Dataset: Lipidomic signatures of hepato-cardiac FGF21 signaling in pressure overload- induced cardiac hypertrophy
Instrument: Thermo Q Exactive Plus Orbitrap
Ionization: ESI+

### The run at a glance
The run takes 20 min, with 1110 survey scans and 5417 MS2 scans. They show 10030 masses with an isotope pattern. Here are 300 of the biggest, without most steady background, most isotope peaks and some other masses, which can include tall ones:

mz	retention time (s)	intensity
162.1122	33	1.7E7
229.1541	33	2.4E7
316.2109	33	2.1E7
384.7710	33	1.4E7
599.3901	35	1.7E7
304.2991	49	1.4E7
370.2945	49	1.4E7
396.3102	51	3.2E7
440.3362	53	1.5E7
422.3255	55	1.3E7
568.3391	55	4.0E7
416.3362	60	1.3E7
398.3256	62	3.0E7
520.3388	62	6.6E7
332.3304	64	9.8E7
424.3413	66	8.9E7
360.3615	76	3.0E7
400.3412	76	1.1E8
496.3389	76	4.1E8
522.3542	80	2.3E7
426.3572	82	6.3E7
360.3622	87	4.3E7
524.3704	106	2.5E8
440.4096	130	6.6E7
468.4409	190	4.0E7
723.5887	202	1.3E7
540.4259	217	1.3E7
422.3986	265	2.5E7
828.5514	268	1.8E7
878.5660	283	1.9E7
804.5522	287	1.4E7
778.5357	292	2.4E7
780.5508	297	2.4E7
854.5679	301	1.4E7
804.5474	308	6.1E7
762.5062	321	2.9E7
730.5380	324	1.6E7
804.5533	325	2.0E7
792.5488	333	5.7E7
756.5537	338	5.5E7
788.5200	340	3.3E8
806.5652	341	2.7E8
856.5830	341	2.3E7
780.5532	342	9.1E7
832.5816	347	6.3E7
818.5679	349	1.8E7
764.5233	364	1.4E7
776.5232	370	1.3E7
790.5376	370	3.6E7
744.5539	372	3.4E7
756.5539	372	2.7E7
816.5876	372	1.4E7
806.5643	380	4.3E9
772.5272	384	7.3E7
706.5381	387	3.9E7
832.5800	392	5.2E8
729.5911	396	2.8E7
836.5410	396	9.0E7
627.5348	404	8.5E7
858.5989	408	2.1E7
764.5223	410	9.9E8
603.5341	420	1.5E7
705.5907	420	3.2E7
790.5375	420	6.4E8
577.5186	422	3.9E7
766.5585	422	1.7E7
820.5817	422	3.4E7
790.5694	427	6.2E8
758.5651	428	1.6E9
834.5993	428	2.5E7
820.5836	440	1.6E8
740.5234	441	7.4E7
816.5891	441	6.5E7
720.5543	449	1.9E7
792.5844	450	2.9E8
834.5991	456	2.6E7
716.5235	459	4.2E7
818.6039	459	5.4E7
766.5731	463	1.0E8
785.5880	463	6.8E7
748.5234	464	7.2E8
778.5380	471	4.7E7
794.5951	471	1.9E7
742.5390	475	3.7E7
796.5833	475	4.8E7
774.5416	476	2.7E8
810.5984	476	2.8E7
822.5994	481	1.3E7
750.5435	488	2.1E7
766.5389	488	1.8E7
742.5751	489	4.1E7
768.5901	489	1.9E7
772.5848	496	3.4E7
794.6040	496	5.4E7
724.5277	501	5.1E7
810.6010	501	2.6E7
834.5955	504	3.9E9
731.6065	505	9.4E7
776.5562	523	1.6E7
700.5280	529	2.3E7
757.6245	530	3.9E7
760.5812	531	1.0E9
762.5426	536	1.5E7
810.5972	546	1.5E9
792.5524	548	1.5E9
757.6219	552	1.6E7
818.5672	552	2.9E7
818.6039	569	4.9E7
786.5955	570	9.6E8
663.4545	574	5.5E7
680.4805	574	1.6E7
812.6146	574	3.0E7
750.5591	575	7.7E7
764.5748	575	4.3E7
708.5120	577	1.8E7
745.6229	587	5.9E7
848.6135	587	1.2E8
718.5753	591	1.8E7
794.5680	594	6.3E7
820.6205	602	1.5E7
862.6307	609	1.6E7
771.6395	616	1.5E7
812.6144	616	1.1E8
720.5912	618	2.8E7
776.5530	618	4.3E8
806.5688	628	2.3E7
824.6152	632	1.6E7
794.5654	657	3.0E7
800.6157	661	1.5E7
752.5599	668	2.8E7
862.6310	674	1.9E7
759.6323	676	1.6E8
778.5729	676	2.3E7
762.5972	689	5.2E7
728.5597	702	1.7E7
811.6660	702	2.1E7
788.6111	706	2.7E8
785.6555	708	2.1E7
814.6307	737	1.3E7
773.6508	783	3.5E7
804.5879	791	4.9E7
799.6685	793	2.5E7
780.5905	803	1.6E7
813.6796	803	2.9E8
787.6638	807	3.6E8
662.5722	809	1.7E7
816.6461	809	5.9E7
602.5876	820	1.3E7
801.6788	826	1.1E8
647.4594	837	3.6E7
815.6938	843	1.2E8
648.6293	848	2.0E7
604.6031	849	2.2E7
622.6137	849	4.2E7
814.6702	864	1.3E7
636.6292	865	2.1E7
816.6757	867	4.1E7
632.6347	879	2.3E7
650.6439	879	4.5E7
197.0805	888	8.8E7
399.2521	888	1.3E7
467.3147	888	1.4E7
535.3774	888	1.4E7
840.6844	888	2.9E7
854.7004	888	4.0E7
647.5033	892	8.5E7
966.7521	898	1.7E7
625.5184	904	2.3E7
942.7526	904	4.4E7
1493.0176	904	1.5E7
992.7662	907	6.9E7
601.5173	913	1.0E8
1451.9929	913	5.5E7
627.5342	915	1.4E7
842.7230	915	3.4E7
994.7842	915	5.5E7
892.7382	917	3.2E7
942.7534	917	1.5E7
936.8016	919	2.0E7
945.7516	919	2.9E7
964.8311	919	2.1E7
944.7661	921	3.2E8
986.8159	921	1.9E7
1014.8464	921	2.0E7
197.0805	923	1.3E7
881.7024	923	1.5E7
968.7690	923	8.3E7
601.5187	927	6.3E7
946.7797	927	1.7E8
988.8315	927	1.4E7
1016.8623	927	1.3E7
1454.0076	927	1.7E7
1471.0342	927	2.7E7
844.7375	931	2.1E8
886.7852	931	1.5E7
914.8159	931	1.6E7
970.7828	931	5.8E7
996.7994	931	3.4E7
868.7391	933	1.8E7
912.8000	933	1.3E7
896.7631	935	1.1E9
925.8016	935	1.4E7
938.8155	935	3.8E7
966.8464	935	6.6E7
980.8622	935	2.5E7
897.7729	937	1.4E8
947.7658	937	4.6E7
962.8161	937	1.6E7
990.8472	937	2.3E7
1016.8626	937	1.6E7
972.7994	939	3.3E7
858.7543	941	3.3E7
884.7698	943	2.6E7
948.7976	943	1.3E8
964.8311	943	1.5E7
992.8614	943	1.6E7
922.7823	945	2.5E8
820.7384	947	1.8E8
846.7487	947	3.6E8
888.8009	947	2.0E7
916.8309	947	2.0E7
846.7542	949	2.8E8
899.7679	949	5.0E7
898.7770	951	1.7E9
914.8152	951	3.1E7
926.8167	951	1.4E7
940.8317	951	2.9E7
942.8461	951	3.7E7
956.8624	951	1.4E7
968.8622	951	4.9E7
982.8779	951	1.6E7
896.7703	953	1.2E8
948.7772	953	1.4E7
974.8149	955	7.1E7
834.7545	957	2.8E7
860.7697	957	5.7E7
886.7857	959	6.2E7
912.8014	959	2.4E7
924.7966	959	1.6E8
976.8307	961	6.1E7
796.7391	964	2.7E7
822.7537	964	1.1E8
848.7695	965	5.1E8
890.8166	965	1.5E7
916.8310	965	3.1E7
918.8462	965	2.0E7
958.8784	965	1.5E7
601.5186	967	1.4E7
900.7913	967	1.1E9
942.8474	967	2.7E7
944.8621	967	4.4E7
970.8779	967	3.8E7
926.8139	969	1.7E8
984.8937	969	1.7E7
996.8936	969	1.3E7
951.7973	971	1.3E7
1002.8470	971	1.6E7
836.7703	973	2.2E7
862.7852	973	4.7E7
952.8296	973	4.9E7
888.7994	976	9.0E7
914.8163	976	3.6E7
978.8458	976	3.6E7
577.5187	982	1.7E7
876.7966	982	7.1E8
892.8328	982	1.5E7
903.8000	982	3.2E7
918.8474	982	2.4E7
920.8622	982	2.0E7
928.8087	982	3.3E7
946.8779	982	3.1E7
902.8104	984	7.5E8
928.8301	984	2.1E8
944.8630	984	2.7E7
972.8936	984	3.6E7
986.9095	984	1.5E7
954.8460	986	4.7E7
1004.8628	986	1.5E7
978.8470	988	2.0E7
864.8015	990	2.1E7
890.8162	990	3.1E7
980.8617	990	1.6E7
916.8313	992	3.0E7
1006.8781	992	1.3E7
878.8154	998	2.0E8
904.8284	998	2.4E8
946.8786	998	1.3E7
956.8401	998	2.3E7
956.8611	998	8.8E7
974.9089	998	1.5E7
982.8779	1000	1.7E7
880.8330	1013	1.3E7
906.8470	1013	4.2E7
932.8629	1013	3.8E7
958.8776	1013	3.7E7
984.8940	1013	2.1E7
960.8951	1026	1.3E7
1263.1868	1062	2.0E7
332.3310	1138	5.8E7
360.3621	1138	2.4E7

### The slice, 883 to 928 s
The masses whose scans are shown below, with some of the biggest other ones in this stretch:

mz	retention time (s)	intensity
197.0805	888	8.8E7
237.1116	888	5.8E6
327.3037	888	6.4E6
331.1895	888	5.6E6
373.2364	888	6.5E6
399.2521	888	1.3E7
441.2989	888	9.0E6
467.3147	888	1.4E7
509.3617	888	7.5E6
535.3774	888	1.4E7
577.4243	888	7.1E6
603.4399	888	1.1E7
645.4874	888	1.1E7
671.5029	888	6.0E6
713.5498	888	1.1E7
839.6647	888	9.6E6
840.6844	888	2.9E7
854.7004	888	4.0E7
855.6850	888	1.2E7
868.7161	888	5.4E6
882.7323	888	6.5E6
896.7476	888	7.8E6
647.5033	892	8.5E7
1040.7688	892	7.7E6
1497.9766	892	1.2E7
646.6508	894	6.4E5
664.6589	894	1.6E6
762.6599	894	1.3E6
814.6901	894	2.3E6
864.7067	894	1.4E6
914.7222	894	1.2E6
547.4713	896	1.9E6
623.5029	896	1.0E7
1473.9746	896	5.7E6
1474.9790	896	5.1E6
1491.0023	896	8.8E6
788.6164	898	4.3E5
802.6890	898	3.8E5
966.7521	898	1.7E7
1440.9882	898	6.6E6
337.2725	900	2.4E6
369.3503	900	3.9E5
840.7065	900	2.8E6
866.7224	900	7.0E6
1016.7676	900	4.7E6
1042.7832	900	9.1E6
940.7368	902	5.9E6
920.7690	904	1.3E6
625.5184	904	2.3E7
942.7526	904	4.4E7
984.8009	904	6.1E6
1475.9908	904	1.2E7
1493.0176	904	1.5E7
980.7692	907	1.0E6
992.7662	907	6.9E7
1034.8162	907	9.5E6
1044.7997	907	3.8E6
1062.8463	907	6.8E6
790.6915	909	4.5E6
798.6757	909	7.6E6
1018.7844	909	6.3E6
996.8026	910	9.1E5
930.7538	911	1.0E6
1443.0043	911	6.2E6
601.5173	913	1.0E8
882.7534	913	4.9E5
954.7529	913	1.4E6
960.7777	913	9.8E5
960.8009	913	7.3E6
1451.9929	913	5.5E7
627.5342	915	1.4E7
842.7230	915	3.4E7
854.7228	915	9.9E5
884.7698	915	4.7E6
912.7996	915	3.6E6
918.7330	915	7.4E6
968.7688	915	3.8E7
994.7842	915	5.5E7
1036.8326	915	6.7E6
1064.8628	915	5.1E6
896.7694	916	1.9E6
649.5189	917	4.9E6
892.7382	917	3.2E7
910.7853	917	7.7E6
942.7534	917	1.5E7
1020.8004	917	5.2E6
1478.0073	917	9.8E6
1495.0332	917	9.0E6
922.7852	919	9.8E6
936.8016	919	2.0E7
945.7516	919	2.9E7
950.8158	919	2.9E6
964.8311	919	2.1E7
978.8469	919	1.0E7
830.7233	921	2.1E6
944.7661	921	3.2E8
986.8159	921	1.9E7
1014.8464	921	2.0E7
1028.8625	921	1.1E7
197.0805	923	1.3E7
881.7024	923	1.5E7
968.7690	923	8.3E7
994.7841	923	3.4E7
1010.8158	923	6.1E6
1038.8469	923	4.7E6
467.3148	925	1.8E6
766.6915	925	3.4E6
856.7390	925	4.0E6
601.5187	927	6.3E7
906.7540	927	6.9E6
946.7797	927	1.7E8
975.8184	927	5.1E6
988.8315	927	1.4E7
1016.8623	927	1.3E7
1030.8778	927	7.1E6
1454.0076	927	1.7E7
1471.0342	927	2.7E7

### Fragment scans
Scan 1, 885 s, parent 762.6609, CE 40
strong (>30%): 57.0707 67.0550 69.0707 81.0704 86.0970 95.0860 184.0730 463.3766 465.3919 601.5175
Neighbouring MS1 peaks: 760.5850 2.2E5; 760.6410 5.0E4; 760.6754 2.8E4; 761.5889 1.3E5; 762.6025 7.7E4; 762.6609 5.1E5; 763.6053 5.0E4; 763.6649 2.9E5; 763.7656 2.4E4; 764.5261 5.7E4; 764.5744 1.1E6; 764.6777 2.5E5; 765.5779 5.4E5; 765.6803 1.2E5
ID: The ion is best explained as C47H88NO6+.
Peak formulas, by exact mass: 57.0707: C4H9+; 67.0550: C5H7+; 69.0707: C5H9+; 81.0704: C6H9+; 86.0970: C5H12N+; 95.0860: C7H11+; 601.5175: C39H69O4+ loss of C8H19NO2

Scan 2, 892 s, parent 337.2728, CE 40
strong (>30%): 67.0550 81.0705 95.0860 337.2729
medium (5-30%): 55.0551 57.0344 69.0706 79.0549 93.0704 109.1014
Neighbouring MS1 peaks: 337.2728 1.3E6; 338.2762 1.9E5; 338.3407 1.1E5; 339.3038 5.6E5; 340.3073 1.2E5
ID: [M+H-H2O]+ of MG 18:2, C21H38O4. Estimated probability 0.91.
Peak formulas, by exact mass: 55.0551: C4H7+; 57.0344: C3H5O+; 67.0550: C5H7+; 69.0706: C5H9+; 79.0549: C6H7+; 81.0705: C6H9+; 93.0704: C7H9+; 95.0860: C7H11+; 109.1014: C8H13+; 337.2729: C21H37O3+ precursor

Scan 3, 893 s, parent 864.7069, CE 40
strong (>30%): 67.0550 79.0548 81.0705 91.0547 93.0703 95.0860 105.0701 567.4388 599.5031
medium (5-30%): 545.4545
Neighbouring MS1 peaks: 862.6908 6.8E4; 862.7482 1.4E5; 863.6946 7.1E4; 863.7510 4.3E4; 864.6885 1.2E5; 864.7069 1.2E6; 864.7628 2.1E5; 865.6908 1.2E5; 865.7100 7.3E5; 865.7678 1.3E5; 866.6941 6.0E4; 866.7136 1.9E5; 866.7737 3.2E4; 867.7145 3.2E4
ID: [M+NH4]+ of TG 52:8, C55H90O6 (rule-based lipid annotation).
Peak formulas, by exact mass: 67.0550: C5H7+; 79.0548: C6H7+; 81.0705: C6H9+; 91.0547: C7H7+; 93.0703: C7H9+; 95.0860: C7H11+; 105.0701: C8H9+; 599.5031: C39H67O4+

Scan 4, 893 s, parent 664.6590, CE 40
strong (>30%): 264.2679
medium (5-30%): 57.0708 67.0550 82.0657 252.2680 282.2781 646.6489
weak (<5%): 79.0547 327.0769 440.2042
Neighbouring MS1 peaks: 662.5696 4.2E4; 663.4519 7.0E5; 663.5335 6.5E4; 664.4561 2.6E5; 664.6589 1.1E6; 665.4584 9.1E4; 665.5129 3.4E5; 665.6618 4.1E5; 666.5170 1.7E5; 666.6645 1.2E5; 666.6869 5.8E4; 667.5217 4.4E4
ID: The fragments point to ceramide: Cer 18:1;O2/25:0, C43H85NO3, [M+H]+. Double-bond positions are not determined.
Peak formulas, by exact mass: 57.0708: C4H9+; 67.0550: C5H7+; 79.0547: C6H7+; 82.0657: C5H8N+; 252.2680: C17H34N+; 264.2679: C18H34N+; 646.6489: C43H84NO2+ loss of H2O

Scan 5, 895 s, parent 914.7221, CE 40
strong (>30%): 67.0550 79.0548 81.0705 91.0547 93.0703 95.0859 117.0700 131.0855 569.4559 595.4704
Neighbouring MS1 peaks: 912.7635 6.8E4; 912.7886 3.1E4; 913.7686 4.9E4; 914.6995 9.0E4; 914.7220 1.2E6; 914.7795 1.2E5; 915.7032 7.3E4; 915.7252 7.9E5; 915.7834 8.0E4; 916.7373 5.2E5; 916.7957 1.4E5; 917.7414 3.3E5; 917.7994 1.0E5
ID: Lipid: TG 56:11 (C59H92O6, [M+NH4]+).
Peak formulas, by exact mass: 67.0550: C5H7+; 79.0548: C6H7+; 81.0705: C6H9+; 91.0547: C7H7+; 93.0703: C7H9+; 95.0859: C7H11+; 117.0700: C9H9+; 131.0855: C10H11+; 569.4559: C37H61O4+; 595.4704: C39H63O4+

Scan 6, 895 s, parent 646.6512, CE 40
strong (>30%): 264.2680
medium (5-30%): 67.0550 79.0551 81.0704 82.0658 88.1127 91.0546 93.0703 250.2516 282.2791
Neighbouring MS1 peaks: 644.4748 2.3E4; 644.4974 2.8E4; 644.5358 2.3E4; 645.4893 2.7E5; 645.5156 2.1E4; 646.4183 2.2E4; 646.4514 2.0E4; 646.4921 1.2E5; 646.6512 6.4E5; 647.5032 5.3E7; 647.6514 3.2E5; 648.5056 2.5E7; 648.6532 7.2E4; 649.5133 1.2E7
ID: Appears at about the same time as scan 4, and together they fit one molecule, C43H85NO3, as [M+H]+ there and [M+H-H2O]+ here. ceramide; Cer 18:1;O2/25:0; C43H85NO3; [M+H-H2O]+.
Peak formulas, by exact mass: 67.0550: C5H7+; 79.0551: C6H7+; 81.0704: C6H9+; 82.0658: C5H8N+; 88.1127: C5H14N+; 91.0546: C7H7+; 93.0703: C7H9+; 264.2680: C18H34N+; 282.2791: C18H36NO+

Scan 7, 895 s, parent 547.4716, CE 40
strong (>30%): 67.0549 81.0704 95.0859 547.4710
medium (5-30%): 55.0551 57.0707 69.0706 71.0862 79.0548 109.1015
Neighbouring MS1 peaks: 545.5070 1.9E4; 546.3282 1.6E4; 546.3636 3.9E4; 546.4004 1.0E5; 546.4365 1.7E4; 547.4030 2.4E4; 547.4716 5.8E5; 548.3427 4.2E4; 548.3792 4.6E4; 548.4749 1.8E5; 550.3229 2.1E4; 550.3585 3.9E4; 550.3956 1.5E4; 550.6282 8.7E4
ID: The ion is C35H63O4+. Estimated probability 0.99.
Peak formulas, by exact mass: 55.0551: C4H7+; 57.0707: C4H9+; 67.0549: C5H7+; 69.0706: C5H9+; 71.0862: C5H11+; 79.0548: C6H7+; 81.0704: C6H9+; 95.0859: C7H11+; 109.1015: C8H13+; 547.4710: C35H63O4+ precursor

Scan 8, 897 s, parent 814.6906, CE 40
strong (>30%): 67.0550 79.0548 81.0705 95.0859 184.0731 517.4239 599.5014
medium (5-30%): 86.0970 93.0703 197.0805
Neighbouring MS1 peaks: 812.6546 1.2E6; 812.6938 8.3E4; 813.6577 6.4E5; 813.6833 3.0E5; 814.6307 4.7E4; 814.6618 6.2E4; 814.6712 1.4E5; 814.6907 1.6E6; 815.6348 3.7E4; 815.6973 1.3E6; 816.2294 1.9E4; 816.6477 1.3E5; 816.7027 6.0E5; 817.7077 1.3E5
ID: Precursor ion composition C51H92NO6+; no structure assigned.
Peak formulas, by exact mass: 67.0550: C5H7+; 79.0548: C6H7+; 81.0705: C6H9+; 86.0970: C5H12N+; 93.0703: C7H9+; 95.0859: C7H11+; 197.0805: C10H13O4+; 517.4239: C33H57O4+; 599.5014: C39H67O4+

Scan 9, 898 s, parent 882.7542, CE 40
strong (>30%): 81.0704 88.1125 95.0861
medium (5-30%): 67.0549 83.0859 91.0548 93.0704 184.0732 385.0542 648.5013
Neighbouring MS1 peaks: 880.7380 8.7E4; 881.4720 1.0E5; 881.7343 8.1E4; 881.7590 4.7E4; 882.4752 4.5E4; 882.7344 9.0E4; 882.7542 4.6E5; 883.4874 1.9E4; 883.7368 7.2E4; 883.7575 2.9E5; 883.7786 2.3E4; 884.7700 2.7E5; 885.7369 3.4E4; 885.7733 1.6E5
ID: Ion formula probably C56H100NO6+. Estimated probability 0.83.
Peak formulas, by exact mass: 67.0549: C5H7+; 81.0704: C6H9+; 83.0859: C6H11+; 91.0548: C7H7+; 93.0704: C7H9+; 95.0861: C7H11+

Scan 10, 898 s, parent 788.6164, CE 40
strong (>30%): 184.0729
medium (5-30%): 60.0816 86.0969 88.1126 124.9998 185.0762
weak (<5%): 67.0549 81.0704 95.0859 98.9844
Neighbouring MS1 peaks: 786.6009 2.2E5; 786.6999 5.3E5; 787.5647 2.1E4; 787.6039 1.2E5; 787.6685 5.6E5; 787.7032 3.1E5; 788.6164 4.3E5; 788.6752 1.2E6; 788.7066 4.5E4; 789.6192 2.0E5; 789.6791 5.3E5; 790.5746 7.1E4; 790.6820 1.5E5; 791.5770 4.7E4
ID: [M+H]+ of PC 36:1, C44H86NO8P. Estimated probability 0.95.
Peak formulas, by exact mass: 60.0816: C3H10N+; 67.0549: C5H7+; 81.0704: C6H9+; 86.0969: C5H12N+; 88.1126: C5H14N+; 98.9844: H4O4P+; 124.9998: C2H6O4P+; 184.0729: C5H15NO4P+

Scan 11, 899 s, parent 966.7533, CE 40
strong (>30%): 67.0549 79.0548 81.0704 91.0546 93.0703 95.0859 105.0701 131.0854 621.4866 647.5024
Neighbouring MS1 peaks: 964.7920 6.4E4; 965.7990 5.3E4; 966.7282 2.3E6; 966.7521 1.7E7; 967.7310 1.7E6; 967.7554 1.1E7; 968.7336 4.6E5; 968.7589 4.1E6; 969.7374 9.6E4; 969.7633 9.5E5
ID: Level 3: TG 60:13 | C63H96O6 | [M+NH4]+. Sum composition; the individual chains are not resolved.
Peak formulas, by exact mass: 67.0549: C5H7+; 79.0548: C6H7+; 81.0704: C6H9+; 91.0546: C7H7+; 93.0703: C7H9+; 95.0859: C7H11+; 105.0701: C8H9+; 131.0854: C10H11+; 621.4866: C41H65O4+; 647.5024: C43H67O4+

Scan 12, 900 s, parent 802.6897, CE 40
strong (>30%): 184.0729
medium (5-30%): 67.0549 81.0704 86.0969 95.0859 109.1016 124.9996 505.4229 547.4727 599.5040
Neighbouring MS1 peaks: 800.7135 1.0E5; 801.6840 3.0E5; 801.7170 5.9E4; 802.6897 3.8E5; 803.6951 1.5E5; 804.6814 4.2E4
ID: Small ions: 109.1016 C8H13+, 95.0859 C7H11+, 86.0969 C5H12N+, 81.0704 C6H9+, 67.0549 C5H7+.

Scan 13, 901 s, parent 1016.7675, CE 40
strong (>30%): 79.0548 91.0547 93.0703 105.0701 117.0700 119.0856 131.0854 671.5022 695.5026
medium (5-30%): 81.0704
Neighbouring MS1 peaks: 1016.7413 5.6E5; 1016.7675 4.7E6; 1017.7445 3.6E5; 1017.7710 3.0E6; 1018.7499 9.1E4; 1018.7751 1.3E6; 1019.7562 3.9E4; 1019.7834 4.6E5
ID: C67H102NO6+; most likely C67H98O6 as [M+NH4]+. No structure assigned. Estimated probability 0.98. Class: Glycerolipids.
Peak formulas, by exact mass: 79.0548: C6H7+; 81.0704: C6H9+; 91.0547: C7H7+; 93.0703: C7H9+; 105.0701: C8H9+; 117.0700: C9H9+; 119.0856: C9H11+; 131.0854: C10H11+; 671.5022: C45H67O4+; 695.5026: C47H67O4+

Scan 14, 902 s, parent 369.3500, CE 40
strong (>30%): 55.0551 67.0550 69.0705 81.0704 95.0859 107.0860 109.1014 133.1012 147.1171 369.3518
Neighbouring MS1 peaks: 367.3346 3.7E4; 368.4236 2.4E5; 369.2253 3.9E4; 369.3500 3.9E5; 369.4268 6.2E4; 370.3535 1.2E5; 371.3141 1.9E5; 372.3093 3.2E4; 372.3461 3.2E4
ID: The ion is C27H45+. Estimated probability 0.94.
Ranked candidates for C27H46O [M+H-H2O]+: 0.13 Cholestan-3-One, CC(C)CCCC(C)C1CCC2C3CCC4CC(=O)CCC4(C)C3CCC12C; 0.87 something else
Peak formulas, by exact mass: 55.0551: C4H7+; 67.0550: C5H7+; 69.0705: C5H9+; 81.0704: C6H9+; 95.0859: C7H11+; 107.0860: C8H11+; 109.1014: C8H13+; 133.1012: C10H13+; 147.1171: C11H15+; 369.3518: C27H45+ precursor

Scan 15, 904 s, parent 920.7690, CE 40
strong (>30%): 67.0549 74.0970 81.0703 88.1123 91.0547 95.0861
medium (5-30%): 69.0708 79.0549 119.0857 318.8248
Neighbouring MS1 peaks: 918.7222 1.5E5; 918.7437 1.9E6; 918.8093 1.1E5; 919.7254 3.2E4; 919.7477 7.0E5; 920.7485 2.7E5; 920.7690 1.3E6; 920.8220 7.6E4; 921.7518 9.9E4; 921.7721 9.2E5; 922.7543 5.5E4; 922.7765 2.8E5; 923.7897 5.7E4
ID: The ion is C59H102NO6+. Estimated probability 0.92. Class: Glycerolipids.
Peak formulas, by exact mass: 67.0549: C5H7+; 69.0708: C5H9+; 79.0549: C6H7+; 81.0703: C6H9+; 91.0547: C7H7+; 95.0861: C7H11+; 119.0857: C9H11+

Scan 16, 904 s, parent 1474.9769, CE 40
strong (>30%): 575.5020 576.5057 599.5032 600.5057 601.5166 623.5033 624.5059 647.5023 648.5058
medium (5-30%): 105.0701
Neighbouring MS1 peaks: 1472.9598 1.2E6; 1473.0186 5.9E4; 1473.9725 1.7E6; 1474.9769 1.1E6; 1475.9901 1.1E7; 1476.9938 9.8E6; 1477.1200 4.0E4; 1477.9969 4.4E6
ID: The ion is C81H144NaO17P2+. The selected precursor is its M+1 isotope peak.

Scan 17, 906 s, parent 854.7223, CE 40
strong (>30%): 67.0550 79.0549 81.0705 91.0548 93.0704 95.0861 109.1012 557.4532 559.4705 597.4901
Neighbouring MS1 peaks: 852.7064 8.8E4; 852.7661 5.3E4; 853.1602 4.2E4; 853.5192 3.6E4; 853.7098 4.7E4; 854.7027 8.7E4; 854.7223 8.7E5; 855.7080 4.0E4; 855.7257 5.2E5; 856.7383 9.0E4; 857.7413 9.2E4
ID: The ion is C54H96NO6+. Estimated probability 0.98.
Peak formulas, by exact mass: 67.0550: C5H7+; 79.0549: C6H7+; 81.0705: C6H9+; 91.0548: C7H7+; 93.0704: C7H9+; 95.0861: C7H11+; 109.1012: C8H13+; 559.4705: C36H63O4+; 597.4901: C39H65O4+

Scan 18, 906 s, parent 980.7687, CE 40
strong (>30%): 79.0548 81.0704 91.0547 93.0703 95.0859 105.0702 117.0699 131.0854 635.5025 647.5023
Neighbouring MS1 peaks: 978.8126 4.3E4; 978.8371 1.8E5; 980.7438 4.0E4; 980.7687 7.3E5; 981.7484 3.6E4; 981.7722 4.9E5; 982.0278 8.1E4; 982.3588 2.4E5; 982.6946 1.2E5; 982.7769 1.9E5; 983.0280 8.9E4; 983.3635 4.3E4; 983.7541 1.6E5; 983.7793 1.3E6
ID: The ion is C64H102NO6+. Estimated probability 1.00. Class: Glycerolipids.
Peak formulas, by exact mass: 79.0548: C6H7+; 81.0704: C6H9+; 91.0547: C7H7+; 93.0703: C7H9+; 95.0859: C7H11+; 105.0702: C8H9+; 117.0699: C9H9+; 131.0854: C10H11+; 635.5025: C42H67O4+; 647.5023: C43H67O4+

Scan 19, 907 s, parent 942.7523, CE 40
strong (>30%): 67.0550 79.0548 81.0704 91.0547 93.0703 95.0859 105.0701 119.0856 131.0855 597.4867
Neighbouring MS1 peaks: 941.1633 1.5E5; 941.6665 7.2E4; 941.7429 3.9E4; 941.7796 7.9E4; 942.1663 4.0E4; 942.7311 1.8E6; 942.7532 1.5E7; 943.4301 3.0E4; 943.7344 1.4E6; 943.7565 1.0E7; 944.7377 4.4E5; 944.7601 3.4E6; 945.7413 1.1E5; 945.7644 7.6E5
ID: Lipid: TG 58:11 (C61H96O6, [M+NH4]+).
Peak formulas, by exact mass: 67.0550: C5H7+; 79.0548: C6H7+; 81.0704: C6H9+; 91.0547: C7H7+; 93.0703: C7H9+; 95.0859: C7H11+; 105.0701: C8H9+; 119.0856: C9H11+; 131.0855: C10H11+; 597.4867: C39H65O4+

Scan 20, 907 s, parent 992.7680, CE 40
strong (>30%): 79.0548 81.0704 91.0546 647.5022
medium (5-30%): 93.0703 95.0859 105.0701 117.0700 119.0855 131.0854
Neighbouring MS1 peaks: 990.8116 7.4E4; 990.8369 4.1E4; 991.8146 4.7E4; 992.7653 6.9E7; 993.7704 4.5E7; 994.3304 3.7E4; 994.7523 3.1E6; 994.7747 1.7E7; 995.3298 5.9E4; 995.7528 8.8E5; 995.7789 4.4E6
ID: Lipid: TG 62:14 (C65H98O6, [M+NH4]+).
Peak formulas, by exact mass: 79.0548: C6H7+; 81.0704: C6H9+; 91.0546: C7H7+; 93.0703: C7H9+; 95.0859: C7H11+; 105.0701: C8H9+; 117.0700: C9H9+; 119.0855: C9H11+; 131.0854: C10H11+; 647.5022: C43H67O4+

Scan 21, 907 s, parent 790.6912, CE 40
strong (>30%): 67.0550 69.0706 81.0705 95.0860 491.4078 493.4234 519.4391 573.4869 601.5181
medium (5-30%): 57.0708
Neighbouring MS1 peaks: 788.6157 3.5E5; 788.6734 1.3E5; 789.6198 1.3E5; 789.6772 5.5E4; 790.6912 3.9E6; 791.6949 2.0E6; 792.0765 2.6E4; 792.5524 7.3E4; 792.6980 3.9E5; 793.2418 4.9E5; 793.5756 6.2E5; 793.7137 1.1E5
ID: Lipid: TG 46:3 (C49H88O6, [M+NH4]+).
Peak formulas, by exact mass: 57.0708: C4H9+; 67.0550: C5H7+; 69.0706: C5H9+; 81.0705: C6H9+; 95.0860: C7H11+; 519.4391: C33H59O4+; 573.4869: C37H65O4+; 601.5181: C39H69O4+ loss of C10H23NO2

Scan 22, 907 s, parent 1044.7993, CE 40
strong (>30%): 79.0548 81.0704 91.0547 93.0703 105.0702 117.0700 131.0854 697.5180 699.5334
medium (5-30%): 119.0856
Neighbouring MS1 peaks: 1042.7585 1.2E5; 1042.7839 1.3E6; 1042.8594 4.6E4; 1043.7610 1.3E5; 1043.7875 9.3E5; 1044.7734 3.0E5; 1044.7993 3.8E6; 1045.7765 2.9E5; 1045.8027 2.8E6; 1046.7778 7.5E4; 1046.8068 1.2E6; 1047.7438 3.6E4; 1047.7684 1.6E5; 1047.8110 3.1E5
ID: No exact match. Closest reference: TG 60:12 ([M+NH4]+ 968.7702), shifted by +76.0313 (+C6H4). Likely C69H102O6, observed as [M+NH4]+. The formula is firmer than the structure.
Peak formulas, by exact mass: 91.0547: C7H7+; 93.0703: C7H9+; 105.0702: C8H9+; 117.0700: C9H9+; 119.0856: C9H11+; 131.0854: C10H11+; 699.5334: C47H71O4+

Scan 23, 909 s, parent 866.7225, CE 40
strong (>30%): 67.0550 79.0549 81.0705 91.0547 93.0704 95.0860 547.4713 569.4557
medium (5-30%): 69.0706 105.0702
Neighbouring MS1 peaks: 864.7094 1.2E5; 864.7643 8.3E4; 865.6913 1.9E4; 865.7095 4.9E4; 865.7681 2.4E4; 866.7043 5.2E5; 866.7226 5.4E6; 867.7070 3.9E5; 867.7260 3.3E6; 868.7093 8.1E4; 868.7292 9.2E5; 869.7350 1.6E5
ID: triacylglycerol; TG 52:7; C55H92O6; [M+NH4]+.
Peak formulas, by exact mass: 67.0550: C5H7+; 69.0706: C5H9+; 79.0549: C6H7+; 81.0705: C6H9+; 91.0547: C7H7+; 93.0704: C7H9+; 95.0860: C7H11+; 105.0702: C8H9+; 547.4713: C35H63O4+; 569.4557: C37H61O4+

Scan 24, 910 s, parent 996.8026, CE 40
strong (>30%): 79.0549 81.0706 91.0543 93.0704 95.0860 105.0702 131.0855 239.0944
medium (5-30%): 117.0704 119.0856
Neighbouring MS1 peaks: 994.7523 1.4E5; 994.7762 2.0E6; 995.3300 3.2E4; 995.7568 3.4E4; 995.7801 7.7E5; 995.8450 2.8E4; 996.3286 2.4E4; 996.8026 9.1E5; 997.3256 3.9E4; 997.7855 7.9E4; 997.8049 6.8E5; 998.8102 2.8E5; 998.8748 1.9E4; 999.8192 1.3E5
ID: The ion is C65H106NO6+. Estimated probability 0.98. Class: Glycerolipids.
Peak formulas, by exact mass: 79.0549: C6H7+; 81.0706: C6H9+; 91.0543: C7H7+; 93.0704: C7H9+; 95.0860: C7H11+; 105.0702: C8H9+; 117.0704: C9H9+; 119.0856: C9H11+; 131.0855: C10H11+; 239.0944: C15H13NO2+•

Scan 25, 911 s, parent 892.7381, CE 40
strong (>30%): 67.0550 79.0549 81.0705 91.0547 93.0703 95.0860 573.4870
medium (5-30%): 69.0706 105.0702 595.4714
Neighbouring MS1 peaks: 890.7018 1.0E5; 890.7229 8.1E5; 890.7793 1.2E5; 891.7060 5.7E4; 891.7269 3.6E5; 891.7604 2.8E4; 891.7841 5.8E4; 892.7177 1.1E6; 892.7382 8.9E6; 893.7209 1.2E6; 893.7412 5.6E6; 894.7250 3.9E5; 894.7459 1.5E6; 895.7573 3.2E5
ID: Level 3: TG 54:8 | C57H94O6 | [M+NH4]+.
Peak formulas, by exact mass: 67.0550: C5H7+; 69.0706: C5H9+; 79.0549: C6H7+; 81.0705: C6H9+; 91.0547: C7H7+; 93.0703: C7H9+; 95.0860: C7H11+; 105.0702: C8H9+; 573.4870: C37H65O4+; 595.4714: C39H63O4+

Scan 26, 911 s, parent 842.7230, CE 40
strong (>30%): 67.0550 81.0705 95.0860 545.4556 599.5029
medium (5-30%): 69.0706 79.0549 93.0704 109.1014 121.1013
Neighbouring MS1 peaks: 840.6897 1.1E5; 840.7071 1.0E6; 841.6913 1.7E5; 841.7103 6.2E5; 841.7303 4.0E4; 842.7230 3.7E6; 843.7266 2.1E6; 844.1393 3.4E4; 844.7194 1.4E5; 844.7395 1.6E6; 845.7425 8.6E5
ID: triacylglycerol; TG 50:5; C53H92O6; [M+NH4]+.
Peak formulas, by exact mass: 67.0550: C5H7+; 69.0706: C5H9+; 79.0549: C6H7+; 81.0705: C6H9+; 93.0704: C7H9+; 95.0860: C7H11+; 109.1014: C8H13+; 121.1013: C9H13+; 545.4556: C35H61O4+; 599.5029: C39H67O4+

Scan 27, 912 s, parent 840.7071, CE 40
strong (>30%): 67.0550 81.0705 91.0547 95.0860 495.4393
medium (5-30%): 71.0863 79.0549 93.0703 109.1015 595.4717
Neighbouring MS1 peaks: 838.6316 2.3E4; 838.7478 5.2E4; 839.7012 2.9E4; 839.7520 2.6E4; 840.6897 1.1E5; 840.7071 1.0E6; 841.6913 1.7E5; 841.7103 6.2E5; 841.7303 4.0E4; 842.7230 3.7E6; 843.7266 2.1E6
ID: [M+NH4]+ of TG 50:6, C53H90O6 (rule-based lipid annotation).
Peak formulas, by exact mass: 67.0550: C5H7+; 71.0863: C5H11+; 79.0549: C6H7+; 81.0705: C6H9+; 91.0547: C7H7+; 93.0703: C7H9+; 95.0860: C7H11+; 109.1015: C8H13+; 495.4393: C31H59O4+; 595.4717: C39H63O4+

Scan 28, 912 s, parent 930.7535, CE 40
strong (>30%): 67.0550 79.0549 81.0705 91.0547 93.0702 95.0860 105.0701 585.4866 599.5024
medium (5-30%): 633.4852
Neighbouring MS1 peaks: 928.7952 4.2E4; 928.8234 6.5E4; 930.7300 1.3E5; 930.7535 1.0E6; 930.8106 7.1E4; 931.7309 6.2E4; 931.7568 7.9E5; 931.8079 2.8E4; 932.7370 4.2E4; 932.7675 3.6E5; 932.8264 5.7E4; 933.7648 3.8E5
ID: The ion is C60H100NO6+. Estimated probability 0.95. Class: Glycerolipids.
Peak formulas, by exact mass: 67.0550: C5H7+; 79.0549: C6H7+; 81.0705: C6H9+; 91.0547: C7H7+; 93.0702: C7H9+; 95.0860: C7H11+; 105.0701: C8H9+; 585.4866: C38H65O4+; 599.5024: C39H67O4+

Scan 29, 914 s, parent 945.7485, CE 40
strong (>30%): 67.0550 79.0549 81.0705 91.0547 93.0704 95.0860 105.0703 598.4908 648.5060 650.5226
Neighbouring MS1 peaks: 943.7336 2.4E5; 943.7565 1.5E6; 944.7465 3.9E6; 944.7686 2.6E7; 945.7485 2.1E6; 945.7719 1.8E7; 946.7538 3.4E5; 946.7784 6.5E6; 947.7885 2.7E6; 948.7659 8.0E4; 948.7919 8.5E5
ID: Small ions: 105.0703 C8H9+, 95.0860 C7H11+, 93.0704 C7H9+, 91.0547 C7H7+, 81.0705 C6H9+, 79.0549 C6H7+, 67.0550 C5H7+. The spectrum may be mixed.

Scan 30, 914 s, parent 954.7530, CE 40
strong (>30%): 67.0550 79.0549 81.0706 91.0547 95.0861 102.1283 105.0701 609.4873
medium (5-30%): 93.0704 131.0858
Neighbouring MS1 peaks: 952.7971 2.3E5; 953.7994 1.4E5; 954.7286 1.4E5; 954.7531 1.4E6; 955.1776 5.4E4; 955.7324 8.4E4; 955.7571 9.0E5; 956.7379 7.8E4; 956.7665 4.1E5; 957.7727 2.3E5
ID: The ion is C62H100NO6+. Estimated probability 1.00.
Peak formulas, by exact mass: 67.0550: C5H7+; 79.0549: C6H7+; 81.0706: C6H9+; 91.0547: C7H7+; 93.0704: C7H9+; 95.0861: C7H11+; 105.0701: C8H9+; 131.0858: C10H11+; 609.4873: C40H65O4+

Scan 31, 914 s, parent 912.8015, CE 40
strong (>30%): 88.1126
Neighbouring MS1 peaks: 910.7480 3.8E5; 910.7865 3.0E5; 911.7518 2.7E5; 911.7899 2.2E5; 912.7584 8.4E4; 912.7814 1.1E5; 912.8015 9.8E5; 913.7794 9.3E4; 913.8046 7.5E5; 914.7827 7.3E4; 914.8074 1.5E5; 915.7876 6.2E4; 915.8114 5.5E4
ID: Ion formula probably C58H106NO6+. Estimated probability 0.86.

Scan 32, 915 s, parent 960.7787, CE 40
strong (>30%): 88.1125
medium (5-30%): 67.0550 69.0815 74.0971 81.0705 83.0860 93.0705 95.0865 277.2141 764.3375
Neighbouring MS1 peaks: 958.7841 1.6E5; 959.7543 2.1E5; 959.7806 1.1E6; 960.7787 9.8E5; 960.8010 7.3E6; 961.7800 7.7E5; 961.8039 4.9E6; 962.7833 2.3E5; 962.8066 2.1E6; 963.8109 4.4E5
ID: Small ions: 95.0865 C7H11+, 93.0705 C7H9+, 88.1125 C5H14N+, 83.0860 C6H11+, 81.0705 C6H9+, 74.0971 C4H12N+, 67.0550 C5H7+. The spectrum may be mixed.

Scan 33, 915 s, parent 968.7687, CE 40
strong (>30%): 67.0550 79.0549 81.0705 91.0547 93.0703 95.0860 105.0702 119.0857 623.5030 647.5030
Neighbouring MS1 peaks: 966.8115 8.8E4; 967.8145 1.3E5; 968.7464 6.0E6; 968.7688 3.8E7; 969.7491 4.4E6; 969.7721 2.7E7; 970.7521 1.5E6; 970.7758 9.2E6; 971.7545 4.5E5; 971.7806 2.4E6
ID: [M+NH4]+ of TG 60:12, C63H98O6 (rule-based lipid annotation).
Peak formulas, by exact mass: 67.0550: C5H7+; 79.0549: C6H7+; 81.0705: C6H9+; 91.0547: C7H7+; 93.0703: C7H9+; 95.0860: C7H11+; 105.0702: C8H9+; 119.0857: C9H11+; 623.5030: C41H67O4+; 647.5030: C43H67O4+

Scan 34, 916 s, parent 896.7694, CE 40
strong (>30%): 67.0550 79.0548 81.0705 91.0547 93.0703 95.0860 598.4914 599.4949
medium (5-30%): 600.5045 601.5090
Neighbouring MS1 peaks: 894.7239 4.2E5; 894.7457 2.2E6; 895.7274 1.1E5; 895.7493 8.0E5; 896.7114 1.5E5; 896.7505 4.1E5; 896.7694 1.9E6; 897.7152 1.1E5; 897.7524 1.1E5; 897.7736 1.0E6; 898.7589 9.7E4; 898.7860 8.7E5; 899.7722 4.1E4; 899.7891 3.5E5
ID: The ion is C57H102NO6+. Estimated probability 0.99.
Peak formulas, by exact mass: 67.0550: C5H7+; 79.0548: C6H7+; 81.0705: C6H9+; 91.0547: C7H7+; 93.0703: C7H9+; 95.0860: C7H11+; 599.4949: C38H65NO4+•; 601.5090: C38H67NO4+•

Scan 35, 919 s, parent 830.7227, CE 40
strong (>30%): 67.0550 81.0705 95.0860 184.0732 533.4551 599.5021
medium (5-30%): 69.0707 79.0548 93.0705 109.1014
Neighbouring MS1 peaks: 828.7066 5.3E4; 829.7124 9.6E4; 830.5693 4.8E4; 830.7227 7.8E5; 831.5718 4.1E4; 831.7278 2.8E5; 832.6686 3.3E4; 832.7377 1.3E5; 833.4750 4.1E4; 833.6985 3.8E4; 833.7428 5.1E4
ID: Level 4: C52H96NO6+.
Peak formulas, by exact mass: 67.0550: C5H7+; 69.0707: C5H9+; 79.0548: C6H7+; 81.0705: C6H9+; 93.0705: C7H9+; 95.0860: C7H11+; 109.1014: C8H13+; 533.4551: C34H61O4+; 599.5021: C39H67O4+

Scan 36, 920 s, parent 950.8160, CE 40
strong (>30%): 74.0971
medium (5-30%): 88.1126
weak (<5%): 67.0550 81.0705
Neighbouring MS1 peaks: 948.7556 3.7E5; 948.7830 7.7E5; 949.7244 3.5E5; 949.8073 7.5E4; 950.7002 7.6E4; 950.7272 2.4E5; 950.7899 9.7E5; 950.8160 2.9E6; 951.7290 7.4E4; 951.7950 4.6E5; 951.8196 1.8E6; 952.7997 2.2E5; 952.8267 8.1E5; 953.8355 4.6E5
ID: The ion is C61H108NO6+. Estimated probability 0.96. Class: Glycerolipids.
Peak formulas, by exact mass: 67.0550: C5H7+; 81.0705: C6H9+

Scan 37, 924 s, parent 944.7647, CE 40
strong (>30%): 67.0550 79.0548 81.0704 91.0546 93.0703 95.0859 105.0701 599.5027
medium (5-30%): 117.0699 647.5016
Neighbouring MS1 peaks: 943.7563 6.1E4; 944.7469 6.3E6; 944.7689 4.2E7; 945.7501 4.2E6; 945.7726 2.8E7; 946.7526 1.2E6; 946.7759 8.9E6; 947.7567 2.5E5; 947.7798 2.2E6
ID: Lipid: TG 58:10 (C61H98O6, [M+NH4]+). Only the total of carbons and double bonds is known.
Peak formulas, by exact mass: 67.0550: C5H7+; 79.0548: C6H7+; 81.0704: C6H9+; 91.0546: C7H7+; 93.0703: C7H9+; 95.0859: C7H11+; 105.0701: C8H9+; 117.0699: C9H9+; 599.5027: C39H67O4+; 647.5016: C43H67O4+

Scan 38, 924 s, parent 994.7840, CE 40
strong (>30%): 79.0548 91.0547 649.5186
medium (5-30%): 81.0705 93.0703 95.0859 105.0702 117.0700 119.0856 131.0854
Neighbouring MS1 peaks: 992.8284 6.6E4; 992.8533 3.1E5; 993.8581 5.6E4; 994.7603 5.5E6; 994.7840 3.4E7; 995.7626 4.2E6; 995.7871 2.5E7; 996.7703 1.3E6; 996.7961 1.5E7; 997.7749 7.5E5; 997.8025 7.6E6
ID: Lipid: TG 62:13 (C65H100O6, [M+NH4]+).
Peak formulas, by exact mass: 79.0548: C6H7+; 81.0705: C6H9+; 91.0547: C7H7+; 93.0703: C7H9+; 95.0859: C7H11+; 105.0702: C8H9+; 117.0700: C9H9+; 119.0856: C9H11+; 131.0854: C10H11+; 649.5186: C43H69O4+

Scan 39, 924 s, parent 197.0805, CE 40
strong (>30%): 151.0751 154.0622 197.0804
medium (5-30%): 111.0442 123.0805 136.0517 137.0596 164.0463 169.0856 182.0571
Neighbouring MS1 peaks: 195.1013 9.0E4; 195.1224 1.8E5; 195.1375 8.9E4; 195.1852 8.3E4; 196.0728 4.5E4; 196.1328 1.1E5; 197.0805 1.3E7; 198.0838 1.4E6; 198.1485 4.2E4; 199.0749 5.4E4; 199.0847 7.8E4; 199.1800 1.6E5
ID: The ion is C10H13O4+. Estimated probability 1.00.
Peak formulas, by exact mass: 111.0442: C6H7O2+ loss of C4H6O2; 123.0805: C8H11O+ loss of C2H2O3; 136.0517: C8H8O2+•; 137.0596: C8H9O2+ loss of C2H4O2; 151.0751: C9H11O2+ loss of CH2O2; 154.0622: C8H10O3+•; 164.0463: C9H8O3+•; 169.0856: C9H13O3+ loss of CO; 182.0571: C9H10O4+•; 197.0804: C10H13O4+ precursor

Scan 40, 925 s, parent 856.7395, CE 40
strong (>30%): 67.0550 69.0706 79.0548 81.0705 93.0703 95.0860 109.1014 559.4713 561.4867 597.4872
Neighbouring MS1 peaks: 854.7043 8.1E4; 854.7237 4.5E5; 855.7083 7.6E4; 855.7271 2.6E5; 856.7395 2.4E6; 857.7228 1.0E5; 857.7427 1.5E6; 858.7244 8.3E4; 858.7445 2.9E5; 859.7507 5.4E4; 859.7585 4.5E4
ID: Lipid: TG 51:5 (C54H94O6, [M+NH4]+).
Peak formulas, by exact mass: 67.0550: C5H7+; 69.0706: C5H9+; 79.0548: C6H7+; 81.0705: C6H9+; 93.0703: C7H9+; 95.0860: C7H11+; 109.1014: C8H13+; 559.4713: C36H63O4+; 561.4867: C36H65O4+; 597.4872: C39H65O4+

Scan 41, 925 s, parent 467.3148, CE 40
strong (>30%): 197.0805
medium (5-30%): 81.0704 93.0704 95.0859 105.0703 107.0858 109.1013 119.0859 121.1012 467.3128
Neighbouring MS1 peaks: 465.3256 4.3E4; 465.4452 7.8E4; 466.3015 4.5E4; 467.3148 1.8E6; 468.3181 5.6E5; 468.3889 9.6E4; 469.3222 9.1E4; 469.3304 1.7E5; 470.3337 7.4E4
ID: Ion formula probably C30H43O4+. Estimated probability 0.74.
Peak formulas, by exact mass: 81.0704: C6H9+; 93.0704: C7H9+; 95.0859: C7H11+; 105.0703: C8H9+; 107.0858: C8H11+; 109.1013: C8H13+; 119.0859: C9H11+; 121.1012: C9H13+; 197.0805: C10H13O4+; 467.3128: C30H43O4+ precursor

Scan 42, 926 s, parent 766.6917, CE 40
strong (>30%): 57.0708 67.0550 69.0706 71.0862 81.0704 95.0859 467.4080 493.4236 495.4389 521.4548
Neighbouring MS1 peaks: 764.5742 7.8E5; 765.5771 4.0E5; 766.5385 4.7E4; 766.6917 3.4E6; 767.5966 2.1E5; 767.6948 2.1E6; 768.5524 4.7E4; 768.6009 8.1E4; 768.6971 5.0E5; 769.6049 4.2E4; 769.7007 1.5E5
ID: The ion is C47H92NO6+. Estimated probability 1.00.
Peak formulas, by exact mass: 57.0708: C4H9+; 67.0550: C5H7+; 69.0706: C5H9+; 71.0862: C5H11+; 81.0704: C6H9+; 95.0859: C7H11+; 467.4080: C29H55O4+; 493.4236: C31H57O4+; 521.4548: C33H61O4+

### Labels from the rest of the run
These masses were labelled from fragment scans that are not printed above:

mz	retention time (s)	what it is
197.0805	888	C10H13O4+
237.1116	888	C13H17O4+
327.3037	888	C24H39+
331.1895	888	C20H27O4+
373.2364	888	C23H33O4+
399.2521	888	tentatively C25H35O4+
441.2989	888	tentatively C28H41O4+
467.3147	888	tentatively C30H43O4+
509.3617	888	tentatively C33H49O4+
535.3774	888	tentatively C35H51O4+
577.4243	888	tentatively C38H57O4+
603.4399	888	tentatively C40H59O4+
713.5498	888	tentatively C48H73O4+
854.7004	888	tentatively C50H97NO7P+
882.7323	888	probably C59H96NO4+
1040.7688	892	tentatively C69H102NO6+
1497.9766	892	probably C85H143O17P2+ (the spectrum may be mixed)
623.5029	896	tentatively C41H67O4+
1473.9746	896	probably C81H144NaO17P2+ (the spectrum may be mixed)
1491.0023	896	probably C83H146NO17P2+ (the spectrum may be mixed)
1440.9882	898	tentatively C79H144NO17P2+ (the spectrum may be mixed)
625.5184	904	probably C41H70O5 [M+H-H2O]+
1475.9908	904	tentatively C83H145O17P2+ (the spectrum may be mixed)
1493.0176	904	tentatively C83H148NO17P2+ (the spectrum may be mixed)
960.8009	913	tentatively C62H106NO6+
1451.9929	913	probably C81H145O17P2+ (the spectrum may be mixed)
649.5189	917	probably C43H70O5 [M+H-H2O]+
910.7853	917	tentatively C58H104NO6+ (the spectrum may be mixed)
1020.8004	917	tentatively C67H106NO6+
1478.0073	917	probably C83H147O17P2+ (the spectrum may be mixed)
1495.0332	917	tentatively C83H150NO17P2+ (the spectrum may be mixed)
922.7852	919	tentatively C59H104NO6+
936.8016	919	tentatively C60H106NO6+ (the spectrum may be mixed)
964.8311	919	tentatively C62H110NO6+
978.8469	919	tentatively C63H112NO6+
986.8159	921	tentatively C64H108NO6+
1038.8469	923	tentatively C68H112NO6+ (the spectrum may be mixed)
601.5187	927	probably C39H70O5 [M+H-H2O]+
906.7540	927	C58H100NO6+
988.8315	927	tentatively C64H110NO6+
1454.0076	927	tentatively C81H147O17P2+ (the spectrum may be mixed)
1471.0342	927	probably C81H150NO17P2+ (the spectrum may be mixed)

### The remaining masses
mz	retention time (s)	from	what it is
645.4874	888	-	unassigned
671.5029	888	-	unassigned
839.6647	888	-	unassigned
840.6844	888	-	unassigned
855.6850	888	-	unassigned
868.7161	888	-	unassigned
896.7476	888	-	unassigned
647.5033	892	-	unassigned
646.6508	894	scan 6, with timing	probably [M+H-H2O]+ of the molecule that gives 664.6589 (Cer 18:1;O2/25:0)
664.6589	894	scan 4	Cer 18:1;O2/25:0, C43H85NO3 [M+H]+
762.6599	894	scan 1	C47H88NO6+
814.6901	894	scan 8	C51H92NO6+
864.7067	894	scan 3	TG 52:8, C55H90O6 [M+NH4]+
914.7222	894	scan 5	TG 56:11, C59H92O6 [M+NH4]+
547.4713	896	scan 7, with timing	C35H63O4+, probably an in-source fragment of the molecule that gives 866.7224 (TG 52:7)
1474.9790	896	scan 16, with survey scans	probably an isotope peak of 1473.9746
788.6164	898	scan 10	PC 36:1, C44H86NO8P [M+H]+
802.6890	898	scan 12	unassigned
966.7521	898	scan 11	TG 60:13, C63H96O6 [M+NH4]+
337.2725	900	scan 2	MG 18:2, C21H38O4 [M+H-H2O]+
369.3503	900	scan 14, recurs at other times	C27H45+ (perhaps background, or a peak's tail)
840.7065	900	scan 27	TG 50:6, C53H90O6 [M+NH4]+
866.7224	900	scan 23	TG 52:7, C55H92O6 [M+NH4]+
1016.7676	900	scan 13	probably C67H98O6 [M+NH4]+
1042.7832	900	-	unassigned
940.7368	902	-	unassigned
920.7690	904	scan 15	C59H102NO6+
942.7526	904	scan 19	TG 58:11, C61H96O6 [M+NH4]+
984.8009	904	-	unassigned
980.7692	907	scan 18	C64H102NO6+
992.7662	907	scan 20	TG 62:14, C65H98O6 [M+NH4]+
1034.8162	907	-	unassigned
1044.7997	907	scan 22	probably C69H102O6 [M+NH4]+
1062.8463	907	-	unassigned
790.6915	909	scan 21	TG 46:3, C49H88O6 [M+NH4]+
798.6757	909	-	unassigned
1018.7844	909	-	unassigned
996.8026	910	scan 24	C65H106NO6+
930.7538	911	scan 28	C60H100NO6+
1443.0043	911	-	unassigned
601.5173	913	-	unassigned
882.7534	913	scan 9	tentatively C56H100NO6+
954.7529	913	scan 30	C62H100NO6+
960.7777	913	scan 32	unassigned
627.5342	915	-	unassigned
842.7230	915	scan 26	TG 50:5, C53H92O6 [M+NH4]+
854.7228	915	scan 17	C54H96NO6+
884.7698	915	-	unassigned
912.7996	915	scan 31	tentatively C58H106NO6+
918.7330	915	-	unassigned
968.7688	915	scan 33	TG 60:12, C63H98O6 [M+NH4]+
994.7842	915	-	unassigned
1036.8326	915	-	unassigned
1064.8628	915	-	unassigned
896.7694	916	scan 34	C57H102NO6+
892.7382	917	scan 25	TG 54:8, C57H94O6 [M+NH4]+
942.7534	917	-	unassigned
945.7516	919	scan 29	unassigned
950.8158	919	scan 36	C61H108NO6+
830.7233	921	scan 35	C52H96NO6+
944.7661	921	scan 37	TG 58:10, C61H98O6 [M+NH4]+
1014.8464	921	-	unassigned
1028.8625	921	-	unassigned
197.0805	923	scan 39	C10H13O4+
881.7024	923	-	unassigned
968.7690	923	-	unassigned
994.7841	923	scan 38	TG 62:13, C65H100O6 [M+NH4]+
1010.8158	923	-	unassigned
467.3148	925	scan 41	tentatively C30H43O4+
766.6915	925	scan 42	C47H92NO6+
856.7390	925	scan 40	TG 51:5, C54H94O6 [M+NH4]+
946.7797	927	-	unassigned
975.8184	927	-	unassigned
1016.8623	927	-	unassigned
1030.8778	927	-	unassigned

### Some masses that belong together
- At 894 s, 2 masses probably come from one molecule, Cer 18:1;O2/25:0 (C43H85NO3): 664.6589 [M+H]+ and 646.6508 [M+H-H2O]+.
- At 900 s, 2 masses probably come from one molecule, TG 52:7 (C55H92O6): 866.7224 [M+NH4]+ and 547.4713 fragment.